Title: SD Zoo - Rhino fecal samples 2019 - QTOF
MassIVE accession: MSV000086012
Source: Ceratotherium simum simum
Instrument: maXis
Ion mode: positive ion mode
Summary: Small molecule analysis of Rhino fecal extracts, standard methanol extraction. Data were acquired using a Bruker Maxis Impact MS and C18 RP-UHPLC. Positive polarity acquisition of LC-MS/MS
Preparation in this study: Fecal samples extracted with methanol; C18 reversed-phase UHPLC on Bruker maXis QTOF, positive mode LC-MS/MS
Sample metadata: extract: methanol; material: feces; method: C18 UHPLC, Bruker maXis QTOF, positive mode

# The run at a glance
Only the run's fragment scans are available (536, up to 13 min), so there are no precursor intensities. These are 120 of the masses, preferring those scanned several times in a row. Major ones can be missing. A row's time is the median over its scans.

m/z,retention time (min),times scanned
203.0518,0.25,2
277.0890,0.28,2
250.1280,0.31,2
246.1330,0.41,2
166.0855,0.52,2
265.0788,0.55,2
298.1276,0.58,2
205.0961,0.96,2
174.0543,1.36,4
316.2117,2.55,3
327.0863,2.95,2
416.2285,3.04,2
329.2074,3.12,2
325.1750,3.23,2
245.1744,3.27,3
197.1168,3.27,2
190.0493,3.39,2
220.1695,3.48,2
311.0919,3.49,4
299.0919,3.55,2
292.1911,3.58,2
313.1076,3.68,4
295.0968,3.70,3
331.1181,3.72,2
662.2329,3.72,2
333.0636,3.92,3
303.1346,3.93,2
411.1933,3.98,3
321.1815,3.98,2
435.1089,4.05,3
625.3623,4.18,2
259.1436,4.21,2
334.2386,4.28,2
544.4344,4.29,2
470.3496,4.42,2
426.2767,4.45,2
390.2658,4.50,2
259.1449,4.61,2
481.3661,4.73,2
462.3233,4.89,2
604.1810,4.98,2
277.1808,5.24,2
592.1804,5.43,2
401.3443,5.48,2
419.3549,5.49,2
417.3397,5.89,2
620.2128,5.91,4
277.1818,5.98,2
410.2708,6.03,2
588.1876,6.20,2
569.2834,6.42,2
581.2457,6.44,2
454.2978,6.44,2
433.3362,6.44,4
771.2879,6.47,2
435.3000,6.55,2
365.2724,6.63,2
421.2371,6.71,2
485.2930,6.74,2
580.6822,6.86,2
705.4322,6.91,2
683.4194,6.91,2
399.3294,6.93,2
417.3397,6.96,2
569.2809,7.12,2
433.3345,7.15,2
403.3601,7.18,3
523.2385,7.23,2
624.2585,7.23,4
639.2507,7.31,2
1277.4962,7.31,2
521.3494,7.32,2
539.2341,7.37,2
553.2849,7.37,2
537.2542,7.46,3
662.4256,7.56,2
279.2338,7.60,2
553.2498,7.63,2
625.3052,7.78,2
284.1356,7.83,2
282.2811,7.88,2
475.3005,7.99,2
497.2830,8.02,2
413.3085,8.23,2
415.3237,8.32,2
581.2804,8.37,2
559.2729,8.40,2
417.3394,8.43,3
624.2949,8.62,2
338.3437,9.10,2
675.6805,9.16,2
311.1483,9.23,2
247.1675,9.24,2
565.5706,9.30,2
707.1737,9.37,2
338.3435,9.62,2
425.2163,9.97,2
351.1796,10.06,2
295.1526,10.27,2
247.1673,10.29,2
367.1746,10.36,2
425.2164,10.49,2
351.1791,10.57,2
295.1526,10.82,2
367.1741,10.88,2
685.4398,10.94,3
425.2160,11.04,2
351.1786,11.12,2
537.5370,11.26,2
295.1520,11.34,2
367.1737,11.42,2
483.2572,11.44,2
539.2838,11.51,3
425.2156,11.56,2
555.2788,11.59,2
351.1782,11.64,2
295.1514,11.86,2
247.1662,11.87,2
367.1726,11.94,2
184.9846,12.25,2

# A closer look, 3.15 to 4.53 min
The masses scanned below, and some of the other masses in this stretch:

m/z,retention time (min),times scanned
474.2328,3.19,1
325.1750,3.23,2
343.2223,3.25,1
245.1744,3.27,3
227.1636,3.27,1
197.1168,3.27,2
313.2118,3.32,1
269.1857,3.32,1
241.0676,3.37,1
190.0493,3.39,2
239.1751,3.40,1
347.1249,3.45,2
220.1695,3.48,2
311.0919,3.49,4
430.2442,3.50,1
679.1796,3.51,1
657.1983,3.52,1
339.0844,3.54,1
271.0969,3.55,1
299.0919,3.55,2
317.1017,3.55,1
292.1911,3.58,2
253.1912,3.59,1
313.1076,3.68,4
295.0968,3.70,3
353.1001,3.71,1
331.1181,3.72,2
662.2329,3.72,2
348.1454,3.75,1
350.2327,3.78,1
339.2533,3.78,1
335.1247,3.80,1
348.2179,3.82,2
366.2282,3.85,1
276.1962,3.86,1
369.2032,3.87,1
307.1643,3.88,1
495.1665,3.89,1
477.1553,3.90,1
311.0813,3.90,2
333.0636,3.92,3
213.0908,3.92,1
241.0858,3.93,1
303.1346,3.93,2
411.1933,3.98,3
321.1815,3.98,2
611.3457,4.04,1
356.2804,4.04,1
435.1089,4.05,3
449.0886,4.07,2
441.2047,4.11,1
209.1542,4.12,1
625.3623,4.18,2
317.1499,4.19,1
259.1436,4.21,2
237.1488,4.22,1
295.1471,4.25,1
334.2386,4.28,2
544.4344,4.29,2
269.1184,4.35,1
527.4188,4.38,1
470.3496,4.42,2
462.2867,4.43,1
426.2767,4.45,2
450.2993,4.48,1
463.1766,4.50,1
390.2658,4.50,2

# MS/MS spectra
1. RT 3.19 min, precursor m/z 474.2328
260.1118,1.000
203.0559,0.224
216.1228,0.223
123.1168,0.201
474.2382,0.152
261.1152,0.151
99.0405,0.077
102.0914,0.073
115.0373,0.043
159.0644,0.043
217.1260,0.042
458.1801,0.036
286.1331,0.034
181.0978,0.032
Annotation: Best ion formula, uncertain: C22H36NO10+. Estimated probability 0.70.
Peaks:
  102.0914: C5H12NO+
  115.0373: C5H7O3+
  123.1168: C9H15+
  159.0644: C7H11O4+
  203.0559: C8H11O6+
  216.1228: C10H18NO4+
  260.1118: C11H18NO6+

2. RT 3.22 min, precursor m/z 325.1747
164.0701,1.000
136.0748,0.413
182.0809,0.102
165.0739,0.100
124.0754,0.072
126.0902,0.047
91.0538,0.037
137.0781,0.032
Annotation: Best ion formula, uncertain: C16H25N2O5+. A better scan would help confirm this. Estimated probability 0.81.
Peaks:
  124.0754: C7H10NO+
  126.0902: C7H12NO+
  136.0748: C8H10NO+
  164.0701: C9H10NO2+
  182.0809: C9H12NO3+

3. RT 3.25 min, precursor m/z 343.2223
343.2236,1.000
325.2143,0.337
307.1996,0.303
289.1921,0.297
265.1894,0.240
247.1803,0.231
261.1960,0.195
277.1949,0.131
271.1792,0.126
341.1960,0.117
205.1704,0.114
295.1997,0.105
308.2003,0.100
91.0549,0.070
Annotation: Best ion formula, uncertain: C17H31N2O5+. Estimated probability 0.55.
Peaks:
  91.0549: C7H7+
  205.1704: C13H21N2+
  247.1803: C15H23N2O+
  261.1960: C16H25N2O+
  265.1894: C15H25N2O2+ (loss of C2H6O3)
  271.1792: C17H23N2O+
  289.1921: C17H25N2O2+ (loss of 3 H2O)
  295.1997: C16H27N2O3+ (loss of CH4O2)
  307.1996: C17H27N2O3+ (loss of 2 H2O)
  325.2143: C17H29N2O4+ (loss of H2O)
  343.2236: C17H31N2O5+ (precursor)

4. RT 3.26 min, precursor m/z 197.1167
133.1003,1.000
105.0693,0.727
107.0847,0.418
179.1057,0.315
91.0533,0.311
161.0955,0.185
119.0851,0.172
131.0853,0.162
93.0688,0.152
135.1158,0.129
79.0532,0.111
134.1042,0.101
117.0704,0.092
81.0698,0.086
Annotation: Likely Loliolide, CC1(C)CC(O)CC2(C)OC(=O)C=C12 (C11H16O3, [M+H]+). Estimated probability 0.88.
Candidates for C11H16O3 [M+H]+, with the chance of each:
  Loliolide, CC1(C)CC(O)CC2(C)OC(=O)C=C12: 0.88
  not listed: 0.12
Peaks:
  79.0532: C6H7+
  81.0698: C6H9+
  91.0533: C7H7+
  93.0688: C7H9+
  105.0693: C8H9+ (loss of C3H8O3)
  107.0847: C8H11+ (loss of C3H6O3)
  117.0704: C9H9+
  119.0851: C9H11+ (loss of C2H6O3)
  131.0853: C10H11+
  133.1003: C10H13+ (loss of CH2O2 + H2O)
  135.1158: C10H15+ (loss of CH2O3)
  161.0955: C11H13O+ (loss of 2 H2O)
  179.1057: C11H15O2+ (loss of H2O)

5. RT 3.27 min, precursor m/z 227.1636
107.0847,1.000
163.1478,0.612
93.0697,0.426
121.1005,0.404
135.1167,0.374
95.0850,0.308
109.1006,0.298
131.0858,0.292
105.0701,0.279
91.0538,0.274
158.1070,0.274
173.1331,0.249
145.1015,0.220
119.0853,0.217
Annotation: C13H23O3+; most likely C13H22O3 as [M+H]+. No structure assigned. Estimated probability 0.76.
Peaks:
  91.0538: C7H7+
  93.0697: C7H9+
  95.0850: C7H11+
  105.0701: C8H9+
  107.0847: C8H11+
  109.1006: C8H13+
  119.0853: C9H11+
  121.1005: C9H13+
  131.0858: C10H11+
  135.1167: C10H15+ (loss of C3H8O3)
  145.1015: C11H13+
  163.1478: C12H19+ (loss of CH2O2 + H2O)
  173.1331: C13H17+ (loss of 3 H2O)

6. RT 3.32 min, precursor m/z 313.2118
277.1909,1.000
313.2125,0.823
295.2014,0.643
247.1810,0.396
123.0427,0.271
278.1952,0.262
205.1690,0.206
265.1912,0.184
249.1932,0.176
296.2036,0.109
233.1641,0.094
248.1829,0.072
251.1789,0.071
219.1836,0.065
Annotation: C16H29N2O4+; most likely C16H28N2O4 as [M+H]+. No structure assigned. Estimated probability 0.93.
Candidates for C16H28N2O4 [M+H]+, with the chance of each:
  CCCCCCCCc1cn2c(n1)C(O)C(O)C(O)C2CO: 0.17
  3-[3,5,6-tris(3-hydroxypropyl)pyrazin-2-yl]propan-1-ol, OCCCc1nc(CCCO)c(CCCO)nc1CCCO: 0.08
  3-[3,5,6-tris(3-hydroxypropyl)pyridazin-4-yl]propan-1-ol, OCCCc1nnc(CCCO)c(CCCO)c1CCCO: 0.04
  not listed: 0.71
Peaks:
  123.0427: C7H7O2+
  205.1690: C13H21N2+
  219.1836: C14H23N2+ (loss of C2H6O4)
  233.1641: C14H21N2O+
  247.1810: C15H23N2O+
  249.1932: C15H25N2O+ (loss of CH2O2 + H2O)
  265.1912: C15H25N2O2+ (loss of CH4O2)
  277.1909: C16H25N2O2+ (loss of 2 H2O)
  295.2014: C16H27N2O3+ (loss of H2O)
  313.2125: C16H29N2O4+ (precursor)

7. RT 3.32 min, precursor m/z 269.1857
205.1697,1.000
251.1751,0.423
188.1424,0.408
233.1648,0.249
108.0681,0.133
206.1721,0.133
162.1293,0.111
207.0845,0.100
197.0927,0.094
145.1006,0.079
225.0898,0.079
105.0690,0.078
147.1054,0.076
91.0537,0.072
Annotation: Best ion formula, uncertain: C14H25N2O3+. A better scan would help confirm this. Estimated probability 0.82.
Peaks:
  91.0537: C7H7+
  105.0690: C8H9+
  145.1006: C11H13+
  188.1424: C13H18N+
  197.0927: C9H13N2O3+ (loss of C5H12)
  205.1697: C13H21N2+ (loss of CH2O2 + H2O)
  233.1648: C14H21N2O+ (loss of 2 H2O)
  251.1751: C14H23N2O2+ (loss of H2O)

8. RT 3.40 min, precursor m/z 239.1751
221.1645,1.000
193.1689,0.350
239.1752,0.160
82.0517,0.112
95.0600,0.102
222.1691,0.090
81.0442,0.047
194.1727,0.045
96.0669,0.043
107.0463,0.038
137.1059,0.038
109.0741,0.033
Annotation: C13H23N2O2+; most likely C13H22N2O2 as [M+H]+. No structure assigned. Estimated probability 0.95.
Candidates for C13H22N2O2 [M+H]+, with the chance of each:
  10-(1H-imidazol-5-yl)decanoic acid, O=C(O)CCCCCCCCCc1cnc[nH]1: 0.46
  not listed: 0.54
Peaks:
  81.0442: C4H5N2+
  95.0600: C5H7N2+
  193.1689: C12H21N2+ (loss of CH2O2)
  221.1645: C13H21N2O+ (loss of H2O)
  239.1752: C13H23N2O2+ (precursor)

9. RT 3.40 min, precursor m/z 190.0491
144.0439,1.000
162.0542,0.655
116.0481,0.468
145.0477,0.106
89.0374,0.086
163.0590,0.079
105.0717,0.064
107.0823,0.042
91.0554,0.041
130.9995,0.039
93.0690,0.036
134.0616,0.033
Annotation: Tentatively Kynurenic acid, O=C(O)c1cc(=O)c2ccccc2[nH]1 or a related isomer (C10H7NO3, [M+H]+). Estimated probability 0.52.
Candidates for C10H7NO3 [M+H]+, with the chance of each:
  Kynurenic acid, O=C(O)c1cc(=O)c2ccccc2[nH]1: 0.48
  8-hydroxy-2-quinolinecarboxylic acid, O=C(O)c1ccc2cccc(O)c2n1: 0.05
  not listed: 0.47
Peaks:
  89.0374: C7H5+
  91.0554: C7H7+ (loss of C3HNO3)
  116.0481: C8H6N+ (loss of C2H2O3)
  144.0439: C9H6NO+ (loss of CH2O2)
  162.0542: C9H8NO2+ (loss of CO)

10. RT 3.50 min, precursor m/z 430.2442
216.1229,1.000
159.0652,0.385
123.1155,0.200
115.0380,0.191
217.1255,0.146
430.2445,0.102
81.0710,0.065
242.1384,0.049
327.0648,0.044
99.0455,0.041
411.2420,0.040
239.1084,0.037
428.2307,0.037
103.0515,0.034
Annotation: Likely COC(=O)CCC(=O)OCCN1C(C)(C)CC(OC(=O)CCC(=O)OC)CC1(C)C (C21H35NO8, [M+H]+). Estimated probability 0.76. Likely class: Carboxylic acids and derivatives.
Candidates for C21H35NO8 [M+H]+, with the chance of each:
  COC(=O)CCC(=O)OCCN1C(C)(C)CC(OC(=O)CCC(=O)OC)CC1(C)C: 0.76
  not listed: 0.24
Peaks:
  81.0710: C6H9+
  99.0455: C5H7O2+
  115.0380: C5H7O3+ from *C(=O)CCC(=O)OC
  123.1155: C9H15+
  159.0652: C7H11O4+ from *CCOC(=O)CCC(=O)OC
  216.1229: C10H18NO4+
  242.1384: C12H20NO4+
  430.2445: C21H36NO8+ (precursor)

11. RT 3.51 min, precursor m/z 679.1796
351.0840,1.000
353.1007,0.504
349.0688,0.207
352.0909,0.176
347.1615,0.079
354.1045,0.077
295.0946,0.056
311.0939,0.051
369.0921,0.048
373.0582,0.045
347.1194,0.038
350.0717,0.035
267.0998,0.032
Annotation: Best ion formula, uncertain: C36H32NaO12+. Estimated probability 0.58.

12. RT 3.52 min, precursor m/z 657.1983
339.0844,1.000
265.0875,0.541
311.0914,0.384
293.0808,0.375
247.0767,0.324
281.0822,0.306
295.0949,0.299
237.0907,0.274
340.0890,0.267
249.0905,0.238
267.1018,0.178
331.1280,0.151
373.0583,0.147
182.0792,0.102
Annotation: Best ion formula, uncertain: C36H33O12+. Estimated probability 0.78.
Peaks:
  237.0907: C16H13O2+
  247.0767: C17H11O2+
  249.0905: C17H13O2+
  265.0875: C17H13O3+
  267.1018: C17H15O3+
  281.0822: C17H13O4+
  293.0808: C18H13O4+
  295.0949: C18H15O4+
  311.0914: C18H15O5+
  331.1280: C22H19O3+
  339.0844: C19H15O6+
  373.0583: C18H13O9+

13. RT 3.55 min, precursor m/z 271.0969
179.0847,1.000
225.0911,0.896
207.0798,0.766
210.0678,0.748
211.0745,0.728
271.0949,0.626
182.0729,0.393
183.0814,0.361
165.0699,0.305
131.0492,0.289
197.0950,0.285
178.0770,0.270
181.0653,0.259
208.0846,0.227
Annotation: C16H15O4+; most likely C16H14O4 as [M+H]+. No structure assigned. Estimated probability 0.89.
Peaks:
  131.0492: C9H7O+
  165.0699: C13H9+
  179.0847: C14H11+ (loss of C2H4O4)
  181.0653: C13H9O+ (loss of C3H6O3)
  183.0814: C13H11O+ (loss of C3H4O3)
  197.0950: C14H13O+ (loss of C2H2O3)
  207.0798: C15H11O+ (loss of CH2O2 + H2O)
  211.0745: C14H11O2+ (loss of C2H4O2)
  225.0911: C15H13O2+ (loss of CH2O2)
  271.0949: C16H15O4+ (precursor)

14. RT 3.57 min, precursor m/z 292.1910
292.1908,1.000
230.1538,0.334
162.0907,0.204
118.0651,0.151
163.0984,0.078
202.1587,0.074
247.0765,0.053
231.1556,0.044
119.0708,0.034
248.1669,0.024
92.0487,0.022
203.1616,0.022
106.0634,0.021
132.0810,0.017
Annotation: C17H26NO3+; most likely C17H25NO3 as [M+H]+. No structure assigned. Estimated probability 0.73.
Peaks:
  92.0487: C6H6N+
  106.0634: C7H8N+
  118.0651: C8H8N+
  132.0810: C9H10N+
  162.0907: C10H12NO+
  202.1587: C14H20N+ (loss of C3H6O3)
  230.1538: C15H20NO+ (loss of C2H6O2)
  292.1908: C17H26NO3+ (precursor)

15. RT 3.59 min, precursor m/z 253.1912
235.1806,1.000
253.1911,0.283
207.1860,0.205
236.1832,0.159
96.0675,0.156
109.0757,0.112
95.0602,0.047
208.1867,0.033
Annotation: Tentatively 10-(1-methylimidazol-2-yl)decanoic acid, Cn1ccnc1CCCCCCCCCC(=O)O (C14H24N2O2, [M+H]+). Estimated probability 0.52.
Candidates for C14H24N2O2 [M+H]+, with the chance of each:
  10-(1-methylimidazol-2-yl)decanoic acid, Cn1ccnc1CCCCCCCCCC(=O)O: 0.52
  not listed: 0.48
Peaks:
  95.0602: C5H7N2+
  109.0757: C6H9N2+
  207.1860: C13H23N2+ (loss of CH2O2)
  235.1806: C14H23N2O+ (loss of H2O)
  253.1911: C14H25N2O2+ (precursor)

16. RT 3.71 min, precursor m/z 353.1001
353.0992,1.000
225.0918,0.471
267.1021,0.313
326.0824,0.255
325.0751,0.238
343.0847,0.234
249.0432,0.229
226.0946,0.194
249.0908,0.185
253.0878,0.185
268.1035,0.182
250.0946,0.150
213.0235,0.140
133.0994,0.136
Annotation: Best ion formula, uncertain: C18H18NaO6+. A better scan would help confirm this. Estimated probability 0.73.
Peaks:
  225.0918: C15H13O2+
  249.0908: C17H13O2+
  253.0878: C16H13O3+
  267.1021: C17H15O3+ (loss of CH3NaO3)
  353.0992: C18H18NaO6+ (precursor)

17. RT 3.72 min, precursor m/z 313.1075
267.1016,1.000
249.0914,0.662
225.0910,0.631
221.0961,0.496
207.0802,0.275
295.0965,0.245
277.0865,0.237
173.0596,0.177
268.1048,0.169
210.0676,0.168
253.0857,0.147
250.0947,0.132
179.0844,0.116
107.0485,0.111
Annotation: C18H17O5+; most likely C18H16O5 as [M+H]+. No structure assigned. Estimated probability 0.90.
Peaks:
  107.0485: C7H7O+
  173.0596: C11H9O2+
  179.0844: C14H11+
  207.0802: C15H11O+
  221.0961: C16H13O+ (loss of C2H4O4)
  225.0910: C15H13O2+ (loss of C3H4O3)
  249.0914: C17H13O2+ (loss of CH2O2 + H2O)
  253.0857: C16H13O3+ (loss of C2H4O2)
  267.1016: C17H15O3+ (loss of CH2O2)
  277.0865: C18H13O3+ (loss of 2 H2O)
  295.0965: C18H15O4+ (loss of H2O)

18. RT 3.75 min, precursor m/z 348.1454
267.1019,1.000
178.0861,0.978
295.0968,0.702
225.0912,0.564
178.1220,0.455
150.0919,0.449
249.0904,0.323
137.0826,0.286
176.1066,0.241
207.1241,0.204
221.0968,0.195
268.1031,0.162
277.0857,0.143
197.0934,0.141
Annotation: Best ion formula, uncertain: C18H22NO6+. A better scan would help confirm this. Estimated probability 0.85.
Peaks:
  150.0919: C9H12NO+
  176.1066: C11H14NO+
  178.0861: C10H12NO2+
  178.1220: C11H16NO+
  197.0934: C14H13O+
  221.0968: C16H13O+
  225.0912: C15H13O2+
  249.0904: C17H13O2+
  267.1019: C17H15O3+
  277.0857: C18H13O3+
  295.0968: C18H15O4+ (loss of 2 H2O + NH3)

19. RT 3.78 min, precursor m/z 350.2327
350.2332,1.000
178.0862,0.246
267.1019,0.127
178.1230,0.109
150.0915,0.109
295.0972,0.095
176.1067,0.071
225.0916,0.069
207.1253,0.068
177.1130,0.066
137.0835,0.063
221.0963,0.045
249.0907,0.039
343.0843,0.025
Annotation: Best ion formula, uncertain: C20H32NO4+. Estimated probability 0.68.
Peaks:
  150.0915: C9H12NO+
  176.1067: C11H14NO+
  178.0862: C10H12NO2+
  178.1230: C11H16NO+
  350.2332: C20H32NO4+ (precursor)

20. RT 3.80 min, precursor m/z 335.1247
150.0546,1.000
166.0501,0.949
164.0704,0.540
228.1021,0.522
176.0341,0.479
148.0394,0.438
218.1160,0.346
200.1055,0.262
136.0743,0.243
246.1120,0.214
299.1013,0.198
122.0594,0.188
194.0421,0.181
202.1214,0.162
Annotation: Composition C16H19N2O6+; not identified further. Estimated probability 0.92.
Peaks:
  122.0594: C7H8NO+
  136.0743: C8H10NO+
  148.0394: C8H6NO2+
  150.0546: C8H8NO2+
  164.0704: C9H10NO2+
  166.0501: C8H8NO3+
  176.0341: C9H6NO3+
  194.0421: C9H8NO4+
  200.1055: C13H14NO+
  202.1214: C13H16NO+
  218.1160: C13H16NO2+
  228.1021: C14H14NO2+
  246.1120: C14H16NO3+ (loss of C2H3NO3)
  299.1013: C16H15N2O4+ (loss of 2 H2O)

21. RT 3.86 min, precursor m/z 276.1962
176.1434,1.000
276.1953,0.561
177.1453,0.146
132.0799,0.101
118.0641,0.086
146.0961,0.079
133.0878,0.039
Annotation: Composition C17H26NO2+; not identified further. Estimated probability 0.99.
Peaks:
  118.0641: C8H8N+
  132.0799: C9H10N+
  146.0961: C10H12N+
  176.1434: C12H18N+
  276.1953: C17H26NO2+ (precursor)

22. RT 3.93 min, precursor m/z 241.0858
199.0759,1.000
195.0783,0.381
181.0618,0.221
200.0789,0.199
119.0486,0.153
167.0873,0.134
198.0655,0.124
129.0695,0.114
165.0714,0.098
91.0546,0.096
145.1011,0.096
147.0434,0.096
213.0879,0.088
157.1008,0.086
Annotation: C15H13O3+; most likely C15H12O3 as [M+H]+. No structure assigned. Estimated probability 0.85.
Candidates for C15H12O3 [M+H]+, with the chance of each:
  4'-Hydroxyflavanone, O=C1CC(c2ccc(O)cc2)Oc2ccccc21: 0.20
  4-(4-hydroxyphenyl)-3,4-dihydrochromen-2-one, O=C1CC(c2ccc(O)cc2)c2ccccc2O1: 0.03
  not listed: 0.77
Peaks:
  91.0546: C7H7+
  119.0486: C8H7O+
  129.0695: C10H9+
  147.0434: C9H7O2+ (loss of C6H6O)
  157.1008: C12H13+ (loss of C3O3)
  195.0783: C14H11O+ (loss of CH2O2)
  199.0759: C13H11O2+ (loss of C2H2O)
  213.0879: C14H13O2+ (loss of CO)

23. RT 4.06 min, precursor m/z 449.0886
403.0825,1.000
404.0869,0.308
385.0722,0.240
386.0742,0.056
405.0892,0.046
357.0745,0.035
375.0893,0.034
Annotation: C24H17O9+; most likely C24H16O9 as [M+H]+. No structure assigned. Estimated probability 0.98.
Candidates for C24H16O9 [M+H]+, with the chance of each:
  CC(C(=O)O)c1c(O)cc2c(c1C(=O)O)C1(OC(=O)c3ccccc31)c1ccc(O)cc1O2: 0.04
  11-O-Demethyl-6-deoxypradinone I, Cc1cc2c(c(O)c1C(=O)O)-c1c(cc3c(c1O)C(=O)c1cc(O)cc(O)c1C3=O)CC2O: 0.04
  CC(C(=O)O)c1ccc2c(c1C(=O)O)C(=O)OC21c2ccc(O)cc2Oc2cc(O)ccc21: 0.04
  not listed: 0.88
Peaks:
  385.0722: C23H13O6+ (loss of CH2O2 + H2O)
  403.0825: C23H15O7+ (loss of CH2O2)

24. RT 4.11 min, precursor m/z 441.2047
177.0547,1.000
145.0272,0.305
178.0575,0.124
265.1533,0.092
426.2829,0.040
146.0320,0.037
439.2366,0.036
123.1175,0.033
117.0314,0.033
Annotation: [M+H]+ of C24H28N2O6: Diferuloyl putrescine, COc1cc(C=CC(=O)NCCCCNC(=O)C=Cc2ccc(O)c(OC)c2)ccc1O. Estimated probability 0.92. Likely class: Cinnamic acids and derivatives.
Candidates for C24H28N2O6 [M+H]+, with the chance of each:
  Diferuloyl putrescine, COc1cc(C=CC(=O)NCCCCNC(=O)C=Cc2ccc(O)c(OC)c2)ccc1O: 0.92
  not listed: 0.08
Peaks:
  145.0272: C9H5O2+
  177.0547: C10H9O3+ feruloyl acylium
  265.1533: C14H21N2O3+ from *NCCCCNC(=O)C=Cc1ccc(O)c(OC)c1

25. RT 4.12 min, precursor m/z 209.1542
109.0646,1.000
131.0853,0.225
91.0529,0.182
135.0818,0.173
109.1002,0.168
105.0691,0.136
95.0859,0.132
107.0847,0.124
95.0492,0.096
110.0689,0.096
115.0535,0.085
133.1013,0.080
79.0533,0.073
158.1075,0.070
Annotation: C13H21O2+; most likely C13H20O2 as [M+H]+. No structure assigned. Estimated probability 0.81.
Peaks:
  79.0533: C6H7+
  91.0529: C7H7+
  95.0492: C6H7O+
  95.0859: C7H11+
  105.0691: C8H9+
  107.0847: C8H11+
  109.0646: C7H9O+
  109.1002: C8H13+
  131.0853: C10H11+
  133.1013: C10H13+ (loss of C3H8O2)
  135.0818: C9H11O+ (loss of C4H10O)

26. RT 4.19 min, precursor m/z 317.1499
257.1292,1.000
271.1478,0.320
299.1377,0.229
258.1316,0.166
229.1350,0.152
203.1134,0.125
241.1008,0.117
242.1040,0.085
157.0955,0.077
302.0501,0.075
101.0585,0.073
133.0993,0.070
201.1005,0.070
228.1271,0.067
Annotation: C17H21N2O4+; most likely C17H20N2O4 as [M+H]+. No structure assigned. Estimated probability 0.79.
Peaks:
  101.0585: C5H9O2+
  133.0993: C10H13+
  157.0955: C7H13N2O2+
  201.1005: C12H13N2O+
  229.1350: C14H17N2O+ (loss of C3H4O3)
  257.1292: C15H17N2O2+ (loss of C2H4O2)
  299.1377: C17H19N2O3+ (loss of H2O)

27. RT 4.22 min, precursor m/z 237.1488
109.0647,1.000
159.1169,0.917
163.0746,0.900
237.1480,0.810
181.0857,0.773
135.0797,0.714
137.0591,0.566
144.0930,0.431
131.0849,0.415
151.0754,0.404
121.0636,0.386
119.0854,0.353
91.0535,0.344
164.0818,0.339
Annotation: C14H21O3+; most likely C14H20O3 as [M+H]+. No structure assigned. Estimated probability 0.87.
Peaks:
  91.0535: C7H7+
  109.0647: C7H9O+
  119.0854: C9H11+
  121.0636: C8H9O+
  131.0849: C10H11+
  135.0797: C9H11O+
  137.0591: C8H9O2+
  151.0754: C9H11O2+ (loss of C5H10O)
  159.1169: C12H15+ (loss of C2H6O3)
  163.0746: C10H11O2+ (loss of C4H10O)
  181.0857: C10H13O3+ (loss of C4H8)
  237.1480: C14H21O3+ (precursor)

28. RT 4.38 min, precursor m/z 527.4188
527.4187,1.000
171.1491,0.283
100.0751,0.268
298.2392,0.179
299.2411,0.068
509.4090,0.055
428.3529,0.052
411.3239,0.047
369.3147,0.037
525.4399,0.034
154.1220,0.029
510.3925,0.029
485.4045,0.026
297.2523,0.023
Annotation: C28H55N4O5+; most likely C28H54N4O5 as [M+H]+. No structure assigned. Estimated probability 0.95. Likely class: Fatty Acyls.
Peaks:
  100.0751: C5H10NO+
  154.1220: C9H16NO+
  171.1491: C9H19N2O+
  297.2523: C17H33N2O2+
  298.2392: C17H32NO3+
  369.3147: C26H41O+
  485.4045: C26H53N4O4+ (loss of C2H2O)
  509.4090: C28H53N4O4+ (loss of H2O)
  510.3925: C28H52N3O5+ (loss of NH3)
  527.4187: C28H55N4O5+ (precursor)

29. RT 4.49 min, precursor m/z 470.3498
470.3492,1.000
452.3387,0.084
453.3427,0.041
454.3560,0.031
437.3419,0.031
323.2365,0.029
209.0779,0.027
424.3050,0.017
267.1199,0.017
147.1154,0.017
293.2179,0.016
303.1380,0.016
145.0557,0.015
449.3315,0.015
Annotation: Best ion formula, uncertain: C26H48NO6+. A better scan would help confirm this. Estimated probability 0.75.
Peaks:
  147.1154: C11H15+
  209.0779: C11H13O4+
  323.2365: C23H31O+
  424.3050: C24H42NO5+ (loss of C2H6O)
  452.3387: C26H46NO5+ (loss of H2O)
  470.3492: C26H48NO6+ (precursor)

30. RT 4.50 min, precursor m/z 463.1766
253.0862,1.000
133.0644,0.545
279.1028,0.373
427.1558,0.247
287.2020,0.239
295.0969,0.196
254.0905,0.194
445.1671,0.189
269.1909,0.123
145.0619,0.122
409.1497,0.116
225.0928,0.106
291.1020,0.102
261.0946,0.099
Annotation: Composition C27H27O7+; not identified further. Estimated probability 0.95.
Peaks:
  133.0644: C9H9O+
  253.0862: C16H13O3+
  261.0946: C11H17O7+
  279.1028: C18H15O3+
  291.1020: C19H15O3+
  295.0969: C18H15O4+
  427.1558: C27H23O5+ (loss of 2 H2O)
  445.1671: C27H25O6+ (loss of H2O)

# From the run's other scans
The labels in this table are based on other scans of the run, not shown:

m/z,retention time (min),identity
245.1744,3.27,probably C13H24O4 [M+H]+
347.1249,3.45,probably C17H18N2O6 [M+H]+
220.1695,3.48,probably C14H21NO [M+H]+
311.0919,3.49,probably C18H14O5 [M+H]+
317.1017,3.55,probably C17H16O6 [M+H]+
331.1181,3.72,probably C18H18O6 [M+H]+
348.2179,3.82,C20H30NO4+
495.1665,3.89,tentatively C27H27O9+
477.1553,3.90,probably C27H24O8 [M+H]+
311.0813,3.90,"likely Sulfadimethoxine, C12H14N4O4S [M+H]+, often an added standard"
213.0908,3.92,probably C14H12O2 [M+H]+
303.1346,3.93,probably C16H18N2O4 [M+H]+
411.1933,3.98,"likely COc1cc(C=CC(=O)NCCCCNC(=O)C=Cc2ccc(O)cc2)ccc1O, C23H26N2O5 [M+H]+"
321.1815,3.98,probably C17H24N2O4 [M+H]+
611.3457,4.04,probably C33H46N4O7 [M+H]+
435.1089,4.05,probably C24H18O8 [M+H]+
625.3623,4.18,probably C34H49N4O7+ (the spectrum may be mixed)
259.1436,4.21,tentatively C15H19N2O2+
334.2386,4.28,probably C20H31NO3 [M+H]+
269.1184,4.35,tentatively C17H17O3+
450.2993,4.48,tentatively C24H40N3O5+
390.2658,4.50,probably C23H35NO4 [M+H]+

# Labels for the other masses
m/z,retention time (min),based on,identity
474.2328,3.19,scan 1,tentatively C22H36NO10+
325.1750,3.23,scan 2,tentatively C16H25N2O5+
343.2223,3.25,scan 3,tentatively C17H31N2O5+
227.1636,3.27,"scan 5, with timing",probably [M+H-H2O]+ of the molecule that gives 245.1744 (C13H24O4)
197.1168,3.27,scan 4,"likely Loliolide, C11H16O3 [M+H]+"
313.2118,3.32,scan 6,probably C16H28N2O4 [M+H]+
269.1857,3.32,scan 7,tentatively C14H25N2O3+
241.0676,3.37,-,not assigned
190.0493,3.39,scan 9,"tentatively Kynurenic acid or an isomer, C10H7NO3 [M+H]+"
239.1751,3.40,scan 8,probably C13H22N2O2 [M+H]+
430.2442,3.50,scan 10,"likely COC(=O)CCC(=O)OCCN1C(C)(C)CC(OC(=O)CCC(=O)OC)CC1(C)C, C21H35NO8 [M+H]+, usually a lab contaminant"
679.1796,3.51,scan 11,tentatively C36H32NaO12+
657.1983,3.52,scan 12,tentatively C36H33O12+
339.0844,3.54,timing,probably [M+Na]+ of the molecule that gives 317.1017 (C17H16O6)
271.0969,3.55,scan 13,probably C16H14O4 [M+H]+
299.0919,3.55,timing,probably [M+H-H2O]+ of the molecule that gives 317.1017 (C17H16O6)
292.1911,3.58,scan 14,probably C17H25NO3 [M+H]+
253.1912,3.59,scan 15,"tentatively 10-(1-methylimidazol-2-yl)decanoic acid, C14H24N2O2 [M+H]+"
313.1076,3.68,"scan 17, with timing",probably [M+H-H2O]+ of the molecule that gives 331.1181 (C18H18O6)
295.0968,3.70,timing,probably [M+H-2H2O]+ of the molecule that gives 331.1181 (C18H18O6)
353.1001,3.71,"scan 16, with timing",probably [M+Na]+ of the molecule that gives 331.1181 (C18H18O6)
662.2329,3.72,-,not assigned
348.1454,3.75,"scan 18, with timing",probably [M+NH4]+ of the molecule that gives 331.1181 (C18H18O6)
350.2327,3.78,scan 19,tentatively C20H32NO4+
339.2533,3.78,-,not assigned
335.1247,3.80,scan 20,C16H19N2O6+
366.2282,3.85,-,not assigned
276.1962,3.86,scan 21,C17H26NO2+
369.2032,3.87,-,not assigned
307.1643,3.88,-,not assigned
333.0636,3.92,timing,"probably [M+Na]+ of the molecule that gives 311.0813 (likely Sulfadimethoxine), often an added standard"
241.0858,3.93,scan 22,probably C15H12O3 [M+H]+
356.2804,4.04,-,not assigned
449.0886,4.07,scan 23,probably C24H16O9 [M+H]+
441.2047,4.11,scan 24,"Diferuloyl putrescine, C24H28N2O6 [M+H]+"
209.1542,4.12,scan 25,probably C13H20O2 [M+H]+
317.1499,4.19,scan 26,probably C17H20N2O4 [M+H]+
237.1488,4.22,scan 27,probably C14H20O3 [M+H]+
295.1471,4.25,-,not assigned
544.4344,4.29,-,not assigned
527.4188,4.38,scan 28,probably C28H54N4O5 [M+H]+
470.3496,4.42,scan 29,tentatively C26H48NO6+
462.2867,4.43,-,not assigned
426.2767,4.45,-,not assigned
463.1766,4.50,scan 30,C27H27O7+

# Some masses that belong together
- At 3.27 min, 2 masses probably come from one molecule, C13H24O4: 245.1744 [M+H]+ and 227.1636 [M+H-H2O]+.
- At 3.55 min, 3 masses probably come from one molecule, C17H16O6: 317.1017 [M+H]+, 339.0844 [M+Na]+ and 299.0919 [M+H-H2O]+.
- At 3.72 min, 5 masses probably come from one molecule, C18H18O6: 331.1181 [M+H]+, 353.1001 [M+Na]+, 348.1454 [M+NH4]+, 313.1076 [M+H-H2O]+ and 295.0968 [M+H-2H2O]+.
- At 3.90 min, 2 masses probably come from one molecule, likely Sulfadimethoxine (C12H14N4O4S), often an added standard: 311.0813 [M+H]+ and 333.0636 [M+Na]+.